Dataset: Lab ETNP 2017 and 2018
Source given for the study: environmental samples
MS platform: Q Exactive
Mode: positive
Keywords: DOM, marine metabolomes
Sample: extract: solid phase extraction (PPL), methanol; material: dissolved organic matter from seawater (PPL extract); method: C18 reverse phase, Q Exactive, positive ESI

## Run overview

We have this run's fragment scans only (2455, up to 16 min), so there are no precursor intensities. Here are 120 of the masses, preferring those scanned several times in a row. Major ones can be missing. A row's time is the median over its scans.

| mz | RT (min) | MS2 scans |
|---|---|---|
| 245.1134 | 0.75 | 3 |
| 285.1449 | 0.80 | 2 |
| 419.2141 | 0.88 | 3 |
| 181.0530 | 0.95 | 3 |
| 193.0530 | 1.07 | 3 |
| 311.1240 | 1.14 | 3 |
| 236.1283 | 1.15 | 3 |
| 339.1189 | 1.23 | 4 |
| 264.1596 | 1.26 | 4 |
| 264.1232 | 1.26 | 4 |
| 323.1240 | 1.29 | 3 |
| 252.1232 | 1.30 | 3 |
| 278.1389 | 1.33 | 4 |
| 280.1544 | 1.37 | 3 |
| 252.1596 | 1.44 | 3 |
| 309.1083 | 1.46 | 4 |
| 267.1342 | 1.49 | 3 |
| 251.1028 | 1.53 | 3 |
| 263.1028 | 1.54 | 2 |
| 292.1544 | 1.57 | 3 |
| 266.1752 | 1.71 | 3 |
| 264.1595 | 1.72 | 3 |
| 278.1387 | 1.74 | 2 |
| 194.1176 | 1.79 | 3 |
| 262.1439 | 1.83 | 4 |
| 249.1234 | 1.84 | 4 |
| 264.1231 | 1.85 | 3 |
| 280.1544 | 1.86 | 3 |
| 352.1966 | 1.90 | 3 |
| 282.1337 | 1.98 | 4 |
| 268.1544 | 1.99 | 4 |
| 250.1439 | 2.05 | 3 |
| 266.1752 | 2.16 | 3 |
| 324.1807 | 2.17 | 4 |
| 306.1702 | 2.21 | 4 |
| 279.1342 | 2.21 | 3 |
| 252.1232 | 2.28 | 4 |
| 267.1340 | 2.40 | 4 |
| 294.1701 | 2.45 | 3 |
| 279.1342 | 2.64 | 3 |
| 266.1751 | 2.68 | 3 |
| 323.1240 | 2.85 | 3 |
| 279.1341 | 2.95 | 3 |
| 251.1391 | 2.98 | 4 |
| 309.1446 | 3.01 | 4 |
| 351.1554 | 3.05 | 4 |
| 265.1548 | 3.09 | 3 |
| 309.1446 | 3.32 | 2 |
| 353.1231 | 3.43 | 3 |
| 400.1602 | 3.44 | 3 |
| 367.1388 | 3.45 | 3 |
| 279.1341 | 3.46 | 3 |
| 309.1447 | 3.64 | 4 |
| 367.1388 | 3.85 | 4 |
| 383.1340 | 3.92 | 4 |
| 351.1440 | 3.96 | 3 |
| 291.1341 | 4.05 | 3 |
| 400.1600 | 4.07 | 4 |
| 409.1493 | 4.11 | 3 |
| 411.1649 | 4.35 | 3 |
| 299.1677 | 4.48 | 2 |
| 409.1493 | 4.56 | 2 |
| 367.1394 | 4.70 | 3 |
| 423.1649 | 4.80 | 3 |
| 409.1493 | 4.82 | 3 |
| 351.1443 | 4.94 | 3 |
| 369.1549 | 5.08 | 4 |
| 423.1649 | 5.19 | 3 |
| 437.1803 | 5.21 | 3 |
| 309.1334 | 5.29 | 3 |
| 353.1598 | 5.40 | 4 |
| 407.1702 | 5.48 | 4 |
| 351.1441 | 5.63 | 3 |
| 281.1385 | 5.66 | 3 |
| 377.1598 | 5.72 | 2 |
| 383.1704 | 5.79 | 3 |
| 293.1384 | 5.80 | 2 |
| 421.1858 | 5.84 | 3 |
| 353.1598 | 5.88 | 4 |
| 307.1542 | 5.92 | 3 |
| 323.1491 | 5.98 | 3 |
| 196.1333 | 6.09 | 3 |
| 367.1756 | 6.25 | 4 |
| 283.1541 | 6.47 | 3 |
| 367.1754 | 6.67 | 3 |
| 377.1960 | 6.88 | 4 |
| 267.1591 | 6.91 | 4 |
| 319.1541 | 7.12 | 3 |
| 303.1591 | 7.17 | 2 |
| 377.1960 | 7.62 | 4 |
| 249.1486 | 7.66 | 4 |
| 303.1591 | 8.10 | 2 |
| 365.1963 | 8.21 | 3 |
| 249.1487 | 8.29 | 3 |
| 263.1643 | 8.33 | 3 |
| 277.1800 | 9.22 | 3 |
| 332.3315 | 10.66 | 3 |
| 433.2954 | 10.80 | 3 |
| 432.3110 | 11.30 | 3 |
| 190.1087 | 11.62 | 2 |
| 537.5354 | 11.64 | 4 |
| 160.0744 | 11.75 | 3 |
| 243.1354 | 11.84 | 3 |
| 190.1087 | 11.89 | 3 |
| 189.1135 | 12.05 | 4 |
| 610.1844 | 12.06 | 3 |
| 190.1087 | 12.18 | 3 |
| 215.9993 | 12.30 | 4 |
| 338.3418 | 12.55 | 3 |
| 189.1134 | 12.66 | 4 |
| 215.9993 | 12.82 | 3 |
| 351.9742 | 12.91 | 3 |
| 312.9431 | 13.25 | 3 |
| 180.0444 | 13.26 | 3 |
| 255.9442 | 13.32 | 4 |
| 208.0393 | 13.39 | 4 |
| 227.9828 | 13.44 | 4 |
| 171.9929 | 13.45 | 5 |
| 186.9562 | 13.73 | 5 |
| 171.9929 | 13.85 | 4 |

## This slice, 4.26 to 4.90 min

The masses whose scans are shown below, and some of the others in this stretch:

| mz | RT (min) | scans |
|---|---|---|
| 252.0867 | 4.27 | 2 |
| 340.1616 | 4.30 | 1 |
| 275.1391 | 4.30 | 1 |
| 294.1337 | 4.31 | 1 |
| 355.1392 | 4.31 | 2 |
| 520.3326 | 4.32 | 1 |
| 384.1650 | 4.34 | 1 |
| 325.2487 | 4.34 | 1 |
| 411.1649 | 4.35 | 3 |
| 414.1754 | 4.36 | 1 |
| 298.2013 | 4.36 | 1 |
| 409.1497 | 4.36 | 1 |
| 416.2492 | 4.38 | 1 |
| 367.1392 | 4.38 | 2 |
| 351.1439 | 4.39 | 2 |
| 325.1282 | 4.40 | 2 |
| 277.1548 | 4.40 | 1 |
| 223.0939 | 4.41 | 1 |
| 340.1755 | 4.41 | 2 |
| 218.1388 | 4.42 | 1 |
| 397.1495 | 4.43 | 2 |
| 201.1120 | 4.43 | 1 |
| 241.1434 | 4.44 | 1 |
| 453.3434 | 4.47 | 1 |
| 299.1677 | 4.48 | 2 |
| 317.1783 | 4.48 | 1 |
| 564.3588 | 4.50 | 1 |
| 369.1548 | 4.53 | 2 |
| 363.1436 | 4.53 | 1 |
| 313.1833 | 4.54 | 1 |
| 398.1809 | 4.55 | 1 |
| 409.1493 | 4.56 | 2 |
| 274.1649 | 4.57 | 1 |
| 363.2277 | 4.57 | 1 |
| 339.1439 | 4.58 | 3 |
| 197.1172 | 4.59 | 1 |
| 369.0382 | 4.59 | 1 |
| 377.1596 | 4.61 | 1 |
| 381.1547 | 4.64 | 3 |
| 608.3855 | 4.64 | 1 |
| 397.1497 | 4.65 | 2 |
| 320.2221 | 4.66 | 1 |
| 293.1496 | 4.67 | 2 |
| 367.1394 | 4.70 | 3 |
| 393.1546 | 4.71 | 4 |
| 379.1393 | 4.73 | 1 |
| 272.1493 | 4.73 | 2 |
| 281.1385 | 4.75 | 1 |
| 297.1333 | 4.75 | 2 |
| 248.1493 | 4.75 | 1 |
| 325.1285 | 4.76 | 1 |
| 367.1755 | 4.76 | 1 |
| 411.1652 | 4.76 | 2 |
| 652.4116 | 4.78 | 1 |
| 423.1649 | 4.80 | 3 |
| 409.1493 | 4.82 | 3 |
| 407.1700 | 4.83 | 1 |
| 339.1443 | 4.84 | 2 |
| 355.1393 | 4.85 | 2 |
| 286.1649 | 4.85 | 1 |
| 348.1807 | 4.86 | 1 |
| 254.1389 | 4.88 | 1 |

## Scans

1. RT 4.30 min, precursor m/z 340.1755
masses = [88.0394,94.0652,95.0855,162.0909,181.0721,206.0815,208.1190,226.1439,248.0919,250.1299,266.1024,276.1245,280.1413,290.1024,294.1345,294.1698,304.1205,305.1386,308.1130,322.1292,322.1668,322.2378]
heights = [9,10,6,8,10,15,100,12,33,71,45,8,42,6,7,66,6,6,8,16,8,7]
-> The ion is C17H26NO6+.
Peak formulas, by exact mass: 88.0394: C3H6NO2+; 94.0652: C6H8N+; 95.0855: C7H11+; 162.0909: C10H12NO+; 206.0815: C11H12NO3+; 208.1190: C8H18NO5+; 226.1439: C12H20NO3+; 266.1024: C13H16NO5+ loss of C4H10O; 294.1345: C15H20NO5+ loss of C2H6O; 294.1698: C16H24NO4+ loss of CH2O2; 305.1386: C17H21O5+ loss of H2O + NH3

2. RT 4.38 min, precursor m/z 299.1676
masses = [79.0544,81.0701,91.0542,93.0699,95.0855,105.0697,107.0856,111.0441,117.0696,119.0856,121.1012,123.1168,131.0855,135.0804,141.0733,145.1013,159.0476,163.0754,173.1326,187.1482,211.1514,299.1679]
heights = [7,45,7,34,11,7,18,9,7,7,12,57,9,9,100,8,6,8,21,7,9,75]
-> Formula candidates: C16H27O3S+, score 0.90. Under C16H27O3S+: peaks explained: 211.1514 C13H23S+, 187.1482 C14H19+, 173.1326 C13H17+, 163.0754 C10H11O2+, 159.0476 C7H11O2S+, 141.0733 C8H13S+, 131.0855 C10H11+, 123.1168 C9H15+, 119.0856 C9H11+, 117.0696 C9H9+, 111.0441 C6H7O2+, 107.0856 C8H11+, 105.0697 C8H9+, 95.0855 C7H11+, 93.0699 C7H9+, 91.0542 C7H7+, 81.0701 C6H9+, 79.0544 C6H7+.

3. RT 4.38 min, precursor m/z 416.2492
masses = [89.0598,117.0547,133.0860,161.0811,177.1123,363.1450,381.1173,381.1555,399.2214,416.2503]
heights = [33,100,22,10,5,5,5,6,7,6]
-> Tentatively COC(=O)COCCOCCOCCOCCOCCOCCOCCO or a related isomer (C17H34O10, [M+NH4]+). Likely class: Carboxylic acids and derivatives.
Candidates for C17H34O10 [M+NH4]+, with the chance of each: COC(=O)COCCOCCOCCOCCOCCOCCOCCO: 38%; not listed: 62%
Peak formulas, by exact mass: 89.0598: C4H9O2+; 117.0547: C5H9O3+; 161.0811: C7H13O4+; 177.1123: C8H17O4+; 416.2503: C17H38NO10+ precursor

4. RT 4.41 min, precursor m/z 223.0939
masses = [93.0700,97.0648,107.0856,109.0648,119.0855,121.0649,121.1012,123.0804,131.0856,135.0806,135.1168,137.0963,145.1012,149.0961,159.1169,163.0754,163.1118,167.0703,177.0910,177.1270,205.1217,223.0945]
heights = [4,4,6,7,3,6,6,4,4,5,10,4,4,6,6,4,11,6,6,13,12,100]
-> Ion C10H16NaO4+, likely [M+Na]+ of C10H16O4; structure open.
Peak formulas, by exact mass: 93.0700: C7H9+; 97.0648: C6H9O+; 107.0856: C8H11+; 109.0648: C7H9O+; 119.0855: C9H11+; 121.0649: C8H9O+; 123.0804: C8H11O+; 131.0856: C10H11+; 137.0963: C9H13O+ loss of CH3NaO3; 149.0961: C10H13O+; 163.0754: C10H11O2+; 167.0703: C9H11O3+; 223.0945: C10H16NaO4+ precursor

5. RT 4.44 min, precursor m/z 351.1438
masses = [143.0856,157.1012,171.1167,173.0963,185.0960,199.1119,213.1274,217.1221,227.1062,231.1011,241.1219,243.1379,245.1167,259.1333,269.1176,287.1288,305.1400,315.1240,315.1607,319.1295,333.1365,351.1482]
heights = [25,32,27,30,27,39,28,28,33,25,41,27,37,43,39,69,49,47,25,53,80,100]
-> Mass differences fit 2 H2O to 315.1240, CH2O2 + H2O to 287.1288. By mass alone: 171.1167 C13H15+, 157.1012 C12H13+, 143.0856 C11H11+.

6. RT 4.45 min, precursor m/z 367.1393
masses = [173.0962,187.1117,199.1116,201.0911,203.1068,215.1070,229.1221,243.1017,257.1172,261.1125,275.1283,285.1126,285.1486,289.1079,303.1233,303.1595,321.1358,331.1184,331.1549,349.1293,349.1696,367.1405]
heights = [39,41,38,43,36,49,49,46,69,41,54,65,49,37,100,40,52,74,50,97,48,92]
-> The ion is C18H23O8+.
Peak formulas, by exact mass: 173.0962: C12H13O+; 187.1117: C13H15O+; 199.1116: C14H15O+; 201.0911: C13H13O2+; 203.1068: C13H15O2+; 215.1070: C14H15O2+; 229.1221: C15H17O2+; 243.1017: C15H15O3+; 257.1172: C16H17O3+; 261.1125: C15H17O4+; 275.1283: C16H19O4+ loss of C2H4O4; 285.1126: C17H17O4+; 289.1079: C16H17O5+ loss of C2H6O3; 303.1233: C17H19O5+ loss of CH2O2 + H2O; 331.1184: C18H19O6+ loss of 2 H2O; 349.1293: C18H21O7+ loss of H2O; 367.1405: C18H23O8+ precursor

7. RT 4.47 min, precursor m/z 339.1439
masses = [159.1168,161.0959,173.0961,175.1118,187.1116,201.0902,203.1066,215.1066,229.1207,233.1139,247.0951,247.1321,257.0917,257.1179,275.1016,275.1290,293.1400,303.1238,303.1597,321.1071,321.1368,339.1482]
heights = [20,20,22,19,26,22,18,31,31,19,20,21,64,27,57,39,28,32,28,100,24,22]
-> Ion C17H23O7+, likely [M+H]+ of C17H22O7; structure open.
Peak formulas, by exact mass: 161.0959: C11H13O+; 173.0961: C12H13O+; 175.1118: C12H15O+; 187.1116: C13H15O+; 201.0902: C13H13O2+; 203.1066: C13H15O2+; 215.1066: C14H15O2+; 247.1321: C15H19O3+ loss of C2H4O4; 257.1179: C16H17O3+; 303.1238: C17H19O5+ loss of 2 H2O

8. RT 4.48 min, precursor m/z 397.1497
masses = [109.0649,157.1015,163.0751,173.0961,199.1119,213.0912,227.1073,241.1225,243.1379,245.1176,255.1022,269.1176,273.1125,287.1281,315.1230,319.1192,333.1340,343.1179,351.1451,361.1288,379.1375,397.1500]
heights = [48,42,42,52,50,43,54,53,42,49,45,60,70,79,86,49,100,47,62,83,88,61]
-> Ion C19H25O9+, likely [M+H]+ of C19H24O9; structure open.
Peak formulas, by exact mass: 109.0649: C7H9O+; 157.1015: C12H13+; 163.0751: C10H11O2+; 173.0961: C12H13O+; 199.1119: C14H15O+; 213.0912: C14H13O2+; 227.1073: C15H15O2+; 241.1225: C16H17O2+; 243.1379: C16H19O2+; 245.1176: C15H17O3+; 255.1022: C16H15O3+; 269.1176: C17H17O3+; 273.1125: C16H17O4+; 287.1281: C17H19O4+; 315.1230: C18H19O5+; 333.1340: C18H21O6+ loss of CH2O2 + H2O; 343.1179: C19H19O6+ loss of 3 H2O; 351.1451: C18H23O7+ loss of CH2O2; 361.1288: C19H21O7+ loss of 2 H2O; 397.1500: C19H25O9+ precursor

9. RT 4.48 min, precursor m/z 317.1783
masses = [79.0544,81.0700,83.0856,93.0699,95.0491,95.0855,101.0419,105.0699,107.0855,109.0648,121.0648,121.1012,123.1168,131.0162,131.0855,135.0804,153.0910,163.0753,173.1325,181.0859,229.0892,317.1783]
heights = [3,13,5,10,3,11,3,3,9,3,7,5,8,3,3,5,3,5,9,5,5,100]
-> Formula candidates: C16H29O4S+, score 0.57. The first would be C16H28O4S as [M+H]+. Under C16H29O4S+: peaks explained: 229.0892 C11H17O3S+, 181.0859 C10H13O3+, 173.1325 C13H17+, 163.0753 C10H11O2+, 153.0910 C9H13O2+, 131.0855 C10H11+, 131.0162 C5H7O2S+, 123.1168 C9H15+, 121.0648 C8H9O+, 109.0648 C7H9O+, 107.0855 C8H11+, 105.0699 C8H9+, 101.0419 C5H9S+, 95.0855 C7H11+, 95.0491 C6H7O+, 93.0699 C7H9+, 83.0856 C6H11+, 81.0700 C6H9+, 79.0544 C6H7+.

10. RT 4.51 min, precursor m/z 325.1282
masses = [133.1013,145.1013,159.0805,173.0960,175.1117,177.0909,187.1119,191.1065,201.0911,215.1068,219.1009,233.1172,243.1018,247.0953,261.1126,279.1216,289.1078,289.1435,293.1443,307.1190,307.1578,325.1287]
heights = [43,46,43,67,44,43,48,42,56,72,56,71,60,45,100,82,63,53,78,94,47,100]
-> Ion C16H21O7+, likely [M+H]+ of C16H20O7; structure open.
Peak formulas, by exact mass: 159.0805: C11H11O+; 173.0960: C12H13O+; 175.1117: C12H15O+; 177.0909: C11H13O2+; 187.1119: C13H15O+; 191.1065: C12H15O2+; 201.0911: C13H13O2+; 215.1068: C14H15O2+; 219.1009: C13H15O3+; 233.1172: C14H17O3+ loss of C2H4O4; 243.1018: C15H15O3+; 261.1126: C15H17O4+ loss of CH2O2 + H2O; 289.1078: C16H17O5+ loss of 2 H2O; 325.1287: C16H21O7+ precursor

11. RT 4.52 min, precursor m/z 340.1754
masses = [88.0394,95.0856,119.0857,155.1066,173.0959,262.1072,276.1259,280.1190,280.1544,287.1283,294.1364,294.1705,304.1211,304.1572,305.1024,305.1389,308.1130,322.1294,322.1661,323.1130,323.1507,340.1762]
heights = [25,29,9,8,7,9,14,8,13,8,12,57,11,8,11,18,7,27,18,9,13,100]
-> Ion C17H26NO6+, likely [M+H]+ of C17H25NO6; structure open.
Peak formulas, by exact mass: 88.0394: C3H6NO2+; 95.0856: C7H11+; 119.0857: C9H11+; 155.1066: C9H15O2+; 173.0959: C12H13O+; 262.1072: C14H16NO4+; 280.1190: C14H18NO5+ loss of C3H8O; 280.1544: C15H22NO4+ loss of C2H4O2; 287.1283: C17H19O4+ loss of 2 H2O + NH3; 294.1705: C16H24NO4+ loss of CH2O2; 305.1389: C17H21O5+ loss of H2O + NH3; 322.1661: C17H24NO5+ loss of H2O; 340.1762: C17H26NO6+ precursor

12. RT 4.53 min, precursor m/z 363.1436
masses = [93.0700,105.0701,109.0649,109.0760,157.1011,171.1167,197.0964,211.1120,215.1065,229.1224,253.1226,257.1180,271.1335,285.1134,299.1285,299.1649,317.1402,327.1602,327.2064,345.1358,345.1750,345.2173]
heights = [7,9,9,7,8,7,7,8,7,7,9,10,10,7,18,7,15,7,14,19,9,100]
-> Ion C19H23O7+, likely [M+H]+ of C19H22O7; structure open.

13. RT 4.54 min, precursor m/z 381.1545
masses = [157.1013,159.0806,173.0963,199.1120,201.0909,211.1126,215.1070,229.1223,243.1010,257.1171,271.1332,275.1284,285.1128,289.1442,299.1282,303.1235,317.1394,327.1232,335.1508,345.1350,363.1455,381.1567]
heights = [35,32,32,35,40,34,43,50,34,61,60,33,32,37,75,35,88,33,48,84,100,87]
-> Ion C19H25O8+, likely [M+H]+ of C19H24O8; structure open.
Peak formulas, by exact mass: 157.1013: C12H13+; 159.0806: C11H11O+; 173.0963: C12H13O+; 199.1120: C14H15O+; 201.0909: C13H13O2+; 211.1126: C15H15O+; 215.1070: C14H15O2+; 229.1223: C15H17O2+; 243.1010: C15H15O3+; 257.1171: C16H17O3+; 271.1332: C17H19O3+; 275.1284: C16H19O4+; 285.1128: C17H17O4+; 289.1442: C17H21O4+ loss of C2H4O4; 299.1282: C18H19O4+; 303.1235: C17H19O5+ loss of C2H6O3; 317.1394: C18H21O5+ loss of CH2O2 + H2O; 327.1232: C19H19O5+ loss of 3 H2O; 381.1567: C19H25O8+ precursor

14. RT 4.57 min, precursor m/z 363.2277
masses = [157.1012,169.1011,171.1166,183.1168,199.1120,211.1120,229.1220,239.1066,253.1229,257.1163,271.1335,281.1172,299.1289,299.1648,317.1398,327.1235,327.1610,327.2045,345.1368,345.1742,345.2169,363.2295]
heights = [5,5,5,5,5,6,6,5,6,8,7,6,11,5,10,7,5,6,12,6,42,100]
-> Ion formula probably C20H31N2O4+. This ion alone may not settle the call.
Peak formulas, by exact mass: 157.1012: C12H13+; 169.1011: C13H13+; 171.1166: C13H15+; 183.1168: C14H15+; 199.1120: C14H15O+; 229.1220: C15H17O2+; 253.1229: C17H17O2+; 271.1335: C17H19O3+; 299.1648: C19H23O3+; 345.2169: C20H29N2O3+ loss of H2O; 363.2295: C20H31N2O4+ precursor

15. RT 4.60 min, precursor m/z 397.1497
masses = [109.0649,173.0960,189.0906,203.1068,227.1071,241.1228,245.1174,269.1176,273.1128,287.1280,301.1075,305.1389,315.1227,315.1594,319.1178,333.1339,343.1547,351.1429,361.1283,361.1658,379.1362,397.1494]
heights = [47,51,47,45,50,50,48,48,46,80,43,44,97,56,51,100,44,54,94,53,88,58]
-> Ion C19H25O9+, likely [M+H]+ of C19H24O9; structure open.
Peak formulas, by exact mass: 109.0649: C7H9O+; 173.0960: C12H13O+; 189.0906: C12H13O2+; 203.1068: C13H15O2+; 227.1071: C15H15O2+; 241.1228: C16H17O2+; 245.1174: C15H17O3+; 269.1176: C17H17O3+; 273.1128: C16H17O4+; 287.1280: C17H19O4+; 301.1075: C17H17O5+; 305.1389: C17H21O5+ loss of C2H4O4; 315.1227: C18H19O5+; 319.1178: C17H19O6+ loss of C2H6O3; 333.1339: C18H21O6+ loss of CH2O2 + H2O; 361.1283: C19H21O7+ loss of 2 H2O; 397.1494: C19H25O9+ precursor

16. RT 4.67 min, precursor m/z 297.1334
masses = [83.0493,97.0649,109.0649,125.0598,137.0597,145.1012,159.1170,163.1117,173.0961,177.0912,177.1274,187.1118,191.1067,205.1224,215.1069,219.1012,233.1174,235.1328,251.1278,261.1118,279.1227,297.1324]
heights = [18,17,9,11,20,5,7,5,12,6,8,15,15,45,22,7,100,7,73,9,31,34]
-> Ion C15H21O6+, likely [M+H]+ of C15H20O6; structure open.
Peak formulas, by exact mass: 83.0493: C5H7O+; 97.0649: C6H9O+; 109.0649: C7H9O+; 125.0598: C7H9O2+; 137.0597: C8H9O2+; 163.1117: C11H15O+; 173.0961: C12H13O+; 177.0912: C11H13O2+; 177.1274: C12H17O+; 187.1118: C13H15O+; 191.1067: C12H15O2+; 205.1224: C13H17O2+ loss of C2H4O4; 215.1069: C14H15O2+; 219.1012: C13H15O3+ loss of C2H6O3; 233.1174: C14H17O3+ loss of CH2O2 + H2O; 235.1328: C14H19O3+ loss of CH2O3; 251.1278: C14H19O4+ loss of CH2O2; 261.1118: C15H17O4+ loss of 2 H2O; 279.1227: C15H19O5+ loss of H2O; 297.1324: C15H21O6+ precursor

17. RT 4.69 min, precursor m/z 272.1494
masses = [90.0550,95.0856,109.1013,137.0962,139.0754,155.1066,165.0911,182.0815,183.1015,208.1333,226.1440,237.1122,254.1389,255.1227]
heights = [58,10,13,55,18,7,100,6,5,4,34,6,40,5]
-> The ion is C13H22NO5+. Likely class: Carboxylic acids and derivatives.
Peak formulas, by exact mass: 90.0550: C3H8NO2+; 95.0856: C7H11+; 109.1013: C8H13+; 137.0962: C9H13O+; 139.0754: C8H11O2+; 155.1066: C9H15O2+; 165.0911: C10H13O2+; 182.0815: C9H12NO3+ loss of C4H10O2; 183.1015: C10H15O3+ loss of C3H7NO2; 208.1333: C12H18NO2+ loss of CH2O2 + H2O; 226.1440: C12H20NO3+ loss of CH2O2; 237.1122: C13H17O4+ loss of H2O + NH3; 254.1389: C13H20NO4+ loss of H2O; 255.1227: C13H19O5+ loss of NH3

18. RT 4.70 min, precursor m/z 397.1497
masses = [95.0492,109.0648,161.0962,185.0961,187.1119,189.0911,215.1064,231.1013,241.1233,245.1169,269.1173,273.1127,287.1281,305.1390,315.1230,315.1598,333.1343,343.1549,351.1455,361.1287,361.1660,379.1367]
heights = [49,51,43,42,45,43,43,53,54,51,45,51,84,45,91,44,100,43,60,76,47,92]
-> Ion C19H25O9+, likely [M+H]+ of C19H24O9; structure open.
Peak formulas, by exact mass: 95.0492: C6H7O+; 109.0648: C7H9O+; 161.0962: C11H13O+; 185.0961: C13H13O+; 187.1119: C13H15O+; 189.0911: C12H13O2+; 215.1064: C14H15O2+; 231.1013: C14H15O3+; 241.1233: C16H17O2+; 245.1169: C15H17O3+; 269.1173: C17H17O3+; 273.1127: C16H17O4+; 287.1281: C17H19O4+; 305.1390: C17H21O5+ loss of C2H4O4; 315.1230: C18H19O5+; 333.1343: C18H21O6+ loss of CH2O2 + H2O; 361.1287: C19H21O7+ loss of 2 H2O

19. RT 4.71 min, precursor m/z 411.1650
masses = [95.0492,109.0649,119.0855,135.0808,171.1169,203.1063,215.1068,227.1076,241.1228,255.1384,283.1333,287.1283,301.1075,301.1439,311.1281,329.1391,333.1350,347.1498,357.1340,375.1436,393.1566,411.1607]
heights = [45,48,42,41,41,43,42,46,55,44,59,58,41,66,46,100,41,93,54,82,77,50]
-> Tentatively Bruceine D, CC1=CC(=O)C(O)C2(C)C1CC1OC(=O)C(O)C3(O)C4(C)OCC13C2C(O)C4O or a related isomer (C20H26O9, [M+H]+).
Peak formulas, by exact mass: 95.0492: C6H7O+; 109.0649: C7H9O+; 119.0855: C9H11+; 171.1169: C13H15+; 203.1063: C13H15O2+; 215.1068: C14H15O2+; 227.1076: C15H15O2+; 241.1228: C16H17O2+; 255.1384: C17H19O2+; 283.1333: C18H19O3+; 287.1283: C17H19O4+; 301.1075: C17H17O5+; 301.1439: C18H21O4+; 311.1281: C19H19O4+; 329.1391: C19H21O5+; 347.1498: C19H23O6+ loss of CH2O2 + H2O; 357.1340: C20H21O6+ loss of 3 H2O; 375.1436: C20H23O7+ loss of 2 H2O; 411.1607: C20H27O9+ precursor

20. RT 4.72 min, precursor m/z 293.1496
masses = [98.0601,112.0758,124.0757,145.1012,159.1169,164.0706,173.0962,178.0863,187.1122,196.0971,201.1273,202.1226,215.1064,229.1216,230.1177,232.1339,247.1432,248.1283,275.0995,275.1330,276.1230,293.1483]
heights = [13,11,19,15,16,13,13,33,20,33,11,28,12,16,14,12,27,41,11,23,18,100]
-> The ion is C15H21N2O4+. A better scan would help confirm this.
Peak formulas, by exact mass: 98.0601: C5H8NO+; 112.0758: C6H10NO+; 124.0757: C7H10NO+; 164.0706: C9H10NO2+; 173.0962: C12H13O+; 178.0863: C10H12NO2+; 187.1122: C13H15O+; 196.0971: C10H14NO3+ loss of C5H7NO; 201.1273: C14H17O+ loss of CH4N2O3; 202.1226: C13H16NO+ loss of C2H5NO3; 215.1064: C14H15O2+ loss of CH6N2O2; 230.1177: C14H16NO2+ loss of CH5NO2; 232.1339: C14H18NO2+ loss of CH3NO2; 248.1283: C14H18NO3+ loss of CH3NO; 276.1230: C15H18NO4+ loss of NH3; 293.1483: C15H21N2O4+ precursor

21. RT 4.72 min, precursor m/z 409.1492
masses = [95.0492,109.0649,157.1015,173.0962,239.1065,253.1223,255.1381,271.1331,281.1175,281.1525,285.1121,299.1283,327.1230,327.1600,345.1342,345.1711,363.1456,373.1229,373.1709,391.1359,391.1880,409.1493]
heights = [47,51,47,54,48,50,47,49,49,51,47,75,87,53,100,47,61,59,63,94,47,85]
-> Tentatively Eurycomanone, C=C1C(O)C2(O)OCC34C(CC5C(C)=CC(=O)C(O)C5(C)C23)OC(=O)C(O)C14O or a related isomer (C20H24O9, [M+H]+).
Candidates for C20H24O9 [M+H]+, with the chance of each: Eurycomanone, C=C1C(O)C2(O)OCC34C(CC5C(C)=CC(=O)C(O)C5(C)C23)OC(=O)C(O)C14O: 18%; CC1C(=O)OC2C(O)C34C5CC(C(C)(C)C)C36CC(=O)OC6OC4(C(=O)O5)C12O: 9%; CC1=CC(=O)C(O)C2(C)C1CC1OC(=O)C(O)C3(O)C(C)C4(O)C(=O)OCC13C42: 7%; not listed: 66%
Peak formulas, by exact mass: 95.0492: C6H7O+; 109.0649: C7H9O+; 157.1015: C12H13+; 173.0962: C12H13O+; 239.1065: C16H15O2+; 253.1223: C17H17O2+; 255.1381: C17H19O2+; 271.1331: C17H19O3+; 281.1175: C18H17O3+; 285.1121: C17H17O4+; 299.1283: C18H19O4+; 327.1230: C19H19O5+; 345.1342: C19H21O6+ loss of CH2O2 + H2O; 409.1493: C20H25O9+ precursor

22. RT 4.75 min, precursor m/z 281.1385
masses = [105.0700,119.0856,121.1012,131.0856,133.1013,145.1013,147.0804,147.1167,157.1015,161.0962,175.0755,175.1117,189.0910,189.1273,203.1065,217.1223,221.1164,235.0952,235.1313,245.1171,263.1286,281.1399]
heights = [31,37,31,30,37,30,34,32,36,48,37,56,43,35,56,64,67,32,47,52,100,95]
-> Ion C15H21O5+, likely [M+H]+ of C15H20O5; structure open.
Peak formulas, by exact mass: 105.0700: C8H9+; 119.0856: C9H11+; 131.0856: C10H11+; 147.0804: C10H11O+; 147.1167: C11H15+; 157.1015: C12H13+; 161.0962: C11H13O+; 175.0755: C11H11O2+; 175.1117: C12H15O+; 189.0910: C12H13O2+ loss of C3H8O3; 189.1273: C13H17O+ loss of C2H4O4; 203.1065: C13H15O2+ loss of C2H6O3; 217.1223: C14H17O2+ loss of CH2O2 + H2O; 221.1164: C13H17O3+ loss of C2H4O2; 245.1171: C15H17O3+ loss of 2 H2O; 263.1286: C15H19O4+ loss of H2O; 281.1399: C15H21O5+ precursor

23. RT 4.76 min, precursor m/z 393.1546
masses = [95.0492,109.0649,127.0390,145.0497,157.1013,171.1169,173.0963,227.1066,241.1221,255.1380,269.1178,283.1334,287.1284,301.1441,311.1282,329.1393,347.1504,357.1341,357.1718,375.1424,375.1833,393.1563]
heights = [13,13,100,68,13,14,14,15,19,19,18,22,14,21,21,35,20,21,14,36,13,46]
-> The ion is C20H25O8+.
Peak formulas, by exact mass: 95.0492: C6H7O+; 109.0649: C7H9O+; 127.0390: C6H7O3+; 145.0497: C6H9O4+; 157.1013: C12H13+; 171.1169: C13H15+; 173.0963: C12H13O+; 227.1066: C15H15O2+; 241.1221: C16H17O2+; 255.1380: C17H19O2+; 269.1178: C17H17O3+; 283.1334: C18H19O3+; 287.1284: C17H19O4+; 301.1441: C18H21O4+ loss of C2H4O4; 311.1282: C19H19O4+; 329.1393: C19H21O5+ loss of CH2O2 + H2O; 357.1341: C20H21O6+ loss of 2 H2O; 393.1563: C20H25O8+ precursor

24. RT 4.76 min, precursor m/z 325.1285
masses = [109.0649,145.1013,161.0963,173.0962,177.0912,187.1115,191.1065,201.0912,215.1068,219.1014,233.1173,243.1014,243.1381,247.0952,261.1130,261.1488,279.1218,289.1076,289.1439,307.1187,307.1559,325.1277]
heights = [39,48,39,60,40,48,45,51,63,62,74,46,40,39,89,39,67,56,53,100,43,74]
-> Ion C16H21O7+, likely [M+H]+ of C16H20O7; structure open.
Peak formulas, by exact mass: 109.0649: C7H9O+; 161.0963: C11H13O+; 173.0962: C12H13O+; 177.0912: C11H13O2+; 187.1115: C13H15O+; 191.1065: C12H15O2+; 201.0912: C13H13O2+; 215.1068: C14H15O2+; 219.1014: C13H15O3+; 233.1173: C14H17O3+ loss of C2H4O4; 243.1014: C15H15O3+; 261.1130: C15H17O4+ loss of CH2O2 + H2O; 289.1076: C16H17O5+ loss of 2 H2O; 307.1187: C16H19O6+ loss of H2O; 325.1277: C16H21O7+ precursor

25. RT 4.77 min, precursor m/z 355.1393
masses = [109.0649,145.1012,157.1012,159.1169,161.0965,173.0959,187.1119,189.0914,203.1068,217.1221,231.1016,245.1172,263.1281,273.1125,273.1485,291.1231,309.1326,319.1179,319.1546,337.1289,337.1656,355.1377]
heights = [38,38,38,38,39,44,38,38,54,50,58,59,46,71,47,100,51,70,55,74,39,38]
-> Ion C17H23O8+, likely [M+H]+ of C17H22O8; structure open.
Peak formulas, by exact mass: 109.0649: C7H9O+; 157.1012: C12H13+; 161.0965: C11H13O+; 173.0959: C12H13O+; 187.1119: C13H15O+; 189.0914: C12H13O2+; 203.1068: C13H15O2+; 217.1221: C14H17O2+; 231.1016: C14H15O3+; 245.1172: C15H17O3+; 263.1281: C15H19O4+ loss of C2H4O4; 273.1125: C16H17O4+; 291.1231: C16H19O5+ loss of CH2O2 + H2O; 309.1326: C16H21O6+ loss of CH2O2; 319.1179: C17H19O6+ loss of 2 H2O; 337.1289: C17H21O7+ loss of H2O; 355.1377: C17H23O8+ precursor

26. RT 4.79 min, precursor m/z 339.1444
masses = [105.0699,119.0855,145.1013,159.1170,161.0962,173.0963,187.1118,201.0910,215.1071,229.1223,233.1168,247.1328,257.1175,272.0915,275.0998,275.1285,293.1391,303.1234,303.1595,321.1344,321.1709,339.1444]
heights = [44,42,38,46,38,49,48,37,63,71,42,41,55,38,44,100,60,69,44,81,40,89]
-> Ion C17H23O7+, likely [M+H]+ of C17H22O7; structure open.
Peak formulas, by exact mass: 105.0699: C8H9+; 119.0855: C9H11+; 161.0962: C11H13O+; 173.0963: C12H13O+; 187.1118: C13H15O+; 201.0910: C13H13O2+; 215.1071: C14H15O2+; 229.1223: C15H17O2+; 233.1168: C14H17O3+; 247.1328: C15H19O3+ loss of C2H4O4; 257.1175: C16H17O3+; 275.1285: C16H19O4+ loss of CH2O2 + H2O; 293.1391: C16H21O5+ loss of CH2O2; 303.1234: C17H19O5+ loss of 2 H2O; 321.1344: C17H21O6+ loss of H2O; 339.1444: C17H23O7+ precursor

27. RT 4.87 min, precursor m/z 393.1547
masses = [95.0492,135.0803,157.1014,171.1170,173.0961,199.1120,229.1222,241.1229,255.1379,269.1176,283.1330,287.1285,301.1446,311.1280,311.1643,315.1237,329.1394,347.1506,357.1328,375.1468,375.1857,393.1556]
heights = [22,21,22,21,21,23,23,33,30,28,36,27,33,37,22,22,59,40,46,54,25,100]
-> The ion is C20H25O8+.
Peak formulas, by exact mass: 95.0492: C6H7O+; 157.1014: C12H13+; 171.1170: C13H15+; 173.0961: C12H13O+; 199.1120: C14H15O+; 229.1222: C15H17O2+; 241.1229: C16H17O2+; 255.1379: C17H19O2+; 269.1176: C17H17O3+; 283.1330: C18H19O3+; 287.1285: C17H19O4+; 301.1446: C18H21O4+ loss of C2H4O4; 311.1280: C19H19O4+; 315.1237: C18H19O5+ loss of C2H6O3; 329.1394: C19H21O5+ loss of CH2O2 + H2O; 357.1328: C20H21O6+ loss of 2 H2O; 393.1556: C20H25O8+ precursor

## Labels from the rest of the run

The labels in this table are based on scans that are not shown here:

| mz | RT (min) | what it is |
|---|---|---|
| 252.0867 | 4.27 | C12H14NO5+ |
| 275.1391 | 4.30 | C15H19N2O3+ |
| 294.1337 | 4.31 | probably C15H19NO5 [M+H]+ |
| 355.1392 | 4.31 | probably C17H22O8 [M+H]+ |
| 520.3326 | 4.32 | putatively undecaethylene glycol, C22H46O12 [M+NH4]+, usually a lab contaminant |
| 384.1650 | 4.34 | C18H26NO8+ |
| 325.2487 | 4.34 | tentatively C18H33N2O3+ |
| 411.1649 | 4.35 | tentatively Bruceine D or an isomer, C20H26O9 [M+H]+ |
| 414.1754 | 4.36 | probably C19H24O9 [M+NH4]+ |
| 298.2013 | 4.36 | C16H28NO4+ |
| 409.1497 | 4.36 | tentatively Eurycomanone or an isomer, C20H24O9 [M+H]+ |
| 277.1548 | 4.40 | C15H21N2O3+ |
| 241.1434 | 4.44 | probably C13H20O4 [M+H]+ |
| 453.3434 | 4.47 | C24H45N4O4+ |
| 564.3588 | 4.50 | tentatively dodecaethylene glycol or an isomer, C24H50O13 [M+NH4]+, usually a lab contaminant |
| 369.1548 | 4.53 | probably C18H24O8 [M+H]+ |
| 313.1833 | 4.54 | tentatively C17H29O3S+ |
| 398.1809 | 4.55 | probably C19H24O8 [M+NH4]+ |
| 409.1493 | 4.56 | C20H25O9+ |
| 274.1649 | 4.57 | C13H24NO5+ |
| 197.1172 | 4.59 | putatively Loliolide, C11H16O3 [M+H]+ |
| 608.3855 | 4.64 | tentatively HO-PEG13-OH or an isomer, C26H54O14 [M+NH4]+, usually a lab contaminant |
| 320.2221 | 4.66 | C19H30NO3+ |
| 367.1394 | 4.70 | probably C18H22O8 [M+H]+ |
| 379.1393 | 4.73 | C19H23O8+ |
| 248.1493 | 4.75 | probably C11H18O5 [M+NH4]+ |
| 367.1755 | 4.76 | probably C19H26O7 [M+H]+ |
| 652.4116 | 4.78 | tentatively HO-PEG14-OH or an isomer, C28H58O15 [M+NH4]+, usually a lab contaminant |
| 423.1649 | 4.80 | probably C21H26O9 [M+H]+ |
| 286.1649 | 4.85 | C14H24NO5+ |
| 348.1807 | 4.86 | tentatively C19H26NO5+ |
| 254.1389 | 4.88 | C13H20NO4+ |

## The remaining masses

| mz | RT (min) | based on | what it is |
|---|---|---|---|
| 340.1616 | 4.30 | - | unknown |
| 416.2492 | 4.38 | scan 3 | tentatively COC(=O)COCCOCCOCCOCCOCCOCCOCCO or an isomer, C17H34O10 [M+NH4]+, usually a lab contaminant |
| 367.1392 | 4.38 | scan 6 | C18H23O8+ |
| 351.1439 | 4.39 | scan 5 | unknown |
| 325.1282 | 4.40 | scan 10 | probably C16H20O7 [M+H]+ |
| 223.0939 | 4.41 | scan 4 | probably C10H16O4 [M+Na]+ |
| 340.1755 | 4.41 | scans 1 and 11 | probably C17H25NO6 [M+H]+ |
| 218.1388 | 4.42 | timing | probably [M+NH4]+ of the molecule that gives 223.0939 (C10H16O4) |
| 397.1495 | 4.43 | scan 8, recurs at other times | probably C19H24O9 [M+H]+ (perhaps background, or a peak's tail) |
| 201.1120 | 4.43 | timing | probably [M+H]+ of the molecule that gives 223.0939 (C10H16O4) |
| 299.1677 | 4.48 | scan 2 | unknown |
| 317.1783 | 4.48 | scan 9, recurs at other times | unknown (perhaps background, or a peak's tail) |
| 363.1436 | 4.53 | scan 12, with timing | probably [M+H-H2O]+ of the molecule that gives 398.1809 (C19H24O8) |
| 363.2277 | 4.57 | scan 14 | tentatively C20H31N2O4+ |
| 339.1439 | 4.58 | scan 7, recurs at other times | probably C17H22O7 [M+H]+ (perhaps background, or a peak's tail) |
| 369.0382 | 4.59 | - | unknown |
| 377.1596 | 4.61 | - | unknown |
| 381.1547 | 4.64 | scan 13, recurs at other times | probably C19H24O8 [M+H]+ (perhaps background, or a peak's tail) |
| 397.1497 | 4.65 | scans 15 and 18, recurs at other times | probably C19H24O9 [M+H]+ (perhaps background, or a peak's tail) |
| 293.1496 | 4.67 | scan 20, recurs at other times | probably C15H21N2O4+ (perhaps background, or a peak's tail) |
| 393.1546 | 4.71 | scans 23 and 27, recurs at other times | C20H25O8+ (perhaps background, or a peak's tail) |
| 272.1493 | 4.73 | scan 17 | C13H22NO5+ |
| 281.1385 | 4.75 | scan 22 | probably C15H20O5 [M+H]+ |
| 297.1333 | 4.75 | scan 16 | probably C15H20O6 [M+H]+ |
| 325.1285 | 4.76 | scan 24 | probably C16H20O7 [M+H]+ |
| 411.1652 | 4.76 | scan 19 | tentatively Bruceine D or an isomer, C20H26O9 [M+H]+ |
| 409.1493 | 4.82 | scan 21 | tentatively Eurycomanone or an isomer, C20H24O9 [M+H]+ |
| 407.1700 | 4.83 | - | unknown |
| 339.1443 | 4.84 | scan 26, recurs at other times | probably C17H22O7 [M+H]+ (perhaps background, or a peak's tail) |
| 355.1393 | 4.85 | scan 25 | probably C17H22O8 [M+H]+ |

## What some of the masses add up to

- At 4.41 min, 3 masses probably come from one molecule, C10H16O4: 223.0939 [M+Na]+, 201.1120 [M+H]+ and 218.1388 [M+NH4]+.
- At 4.55 min, 2 masses probably come from one molecule, C19H24O8: 398.1809 [M+NH4]+ and 363.1436 [M+H-H2O]+.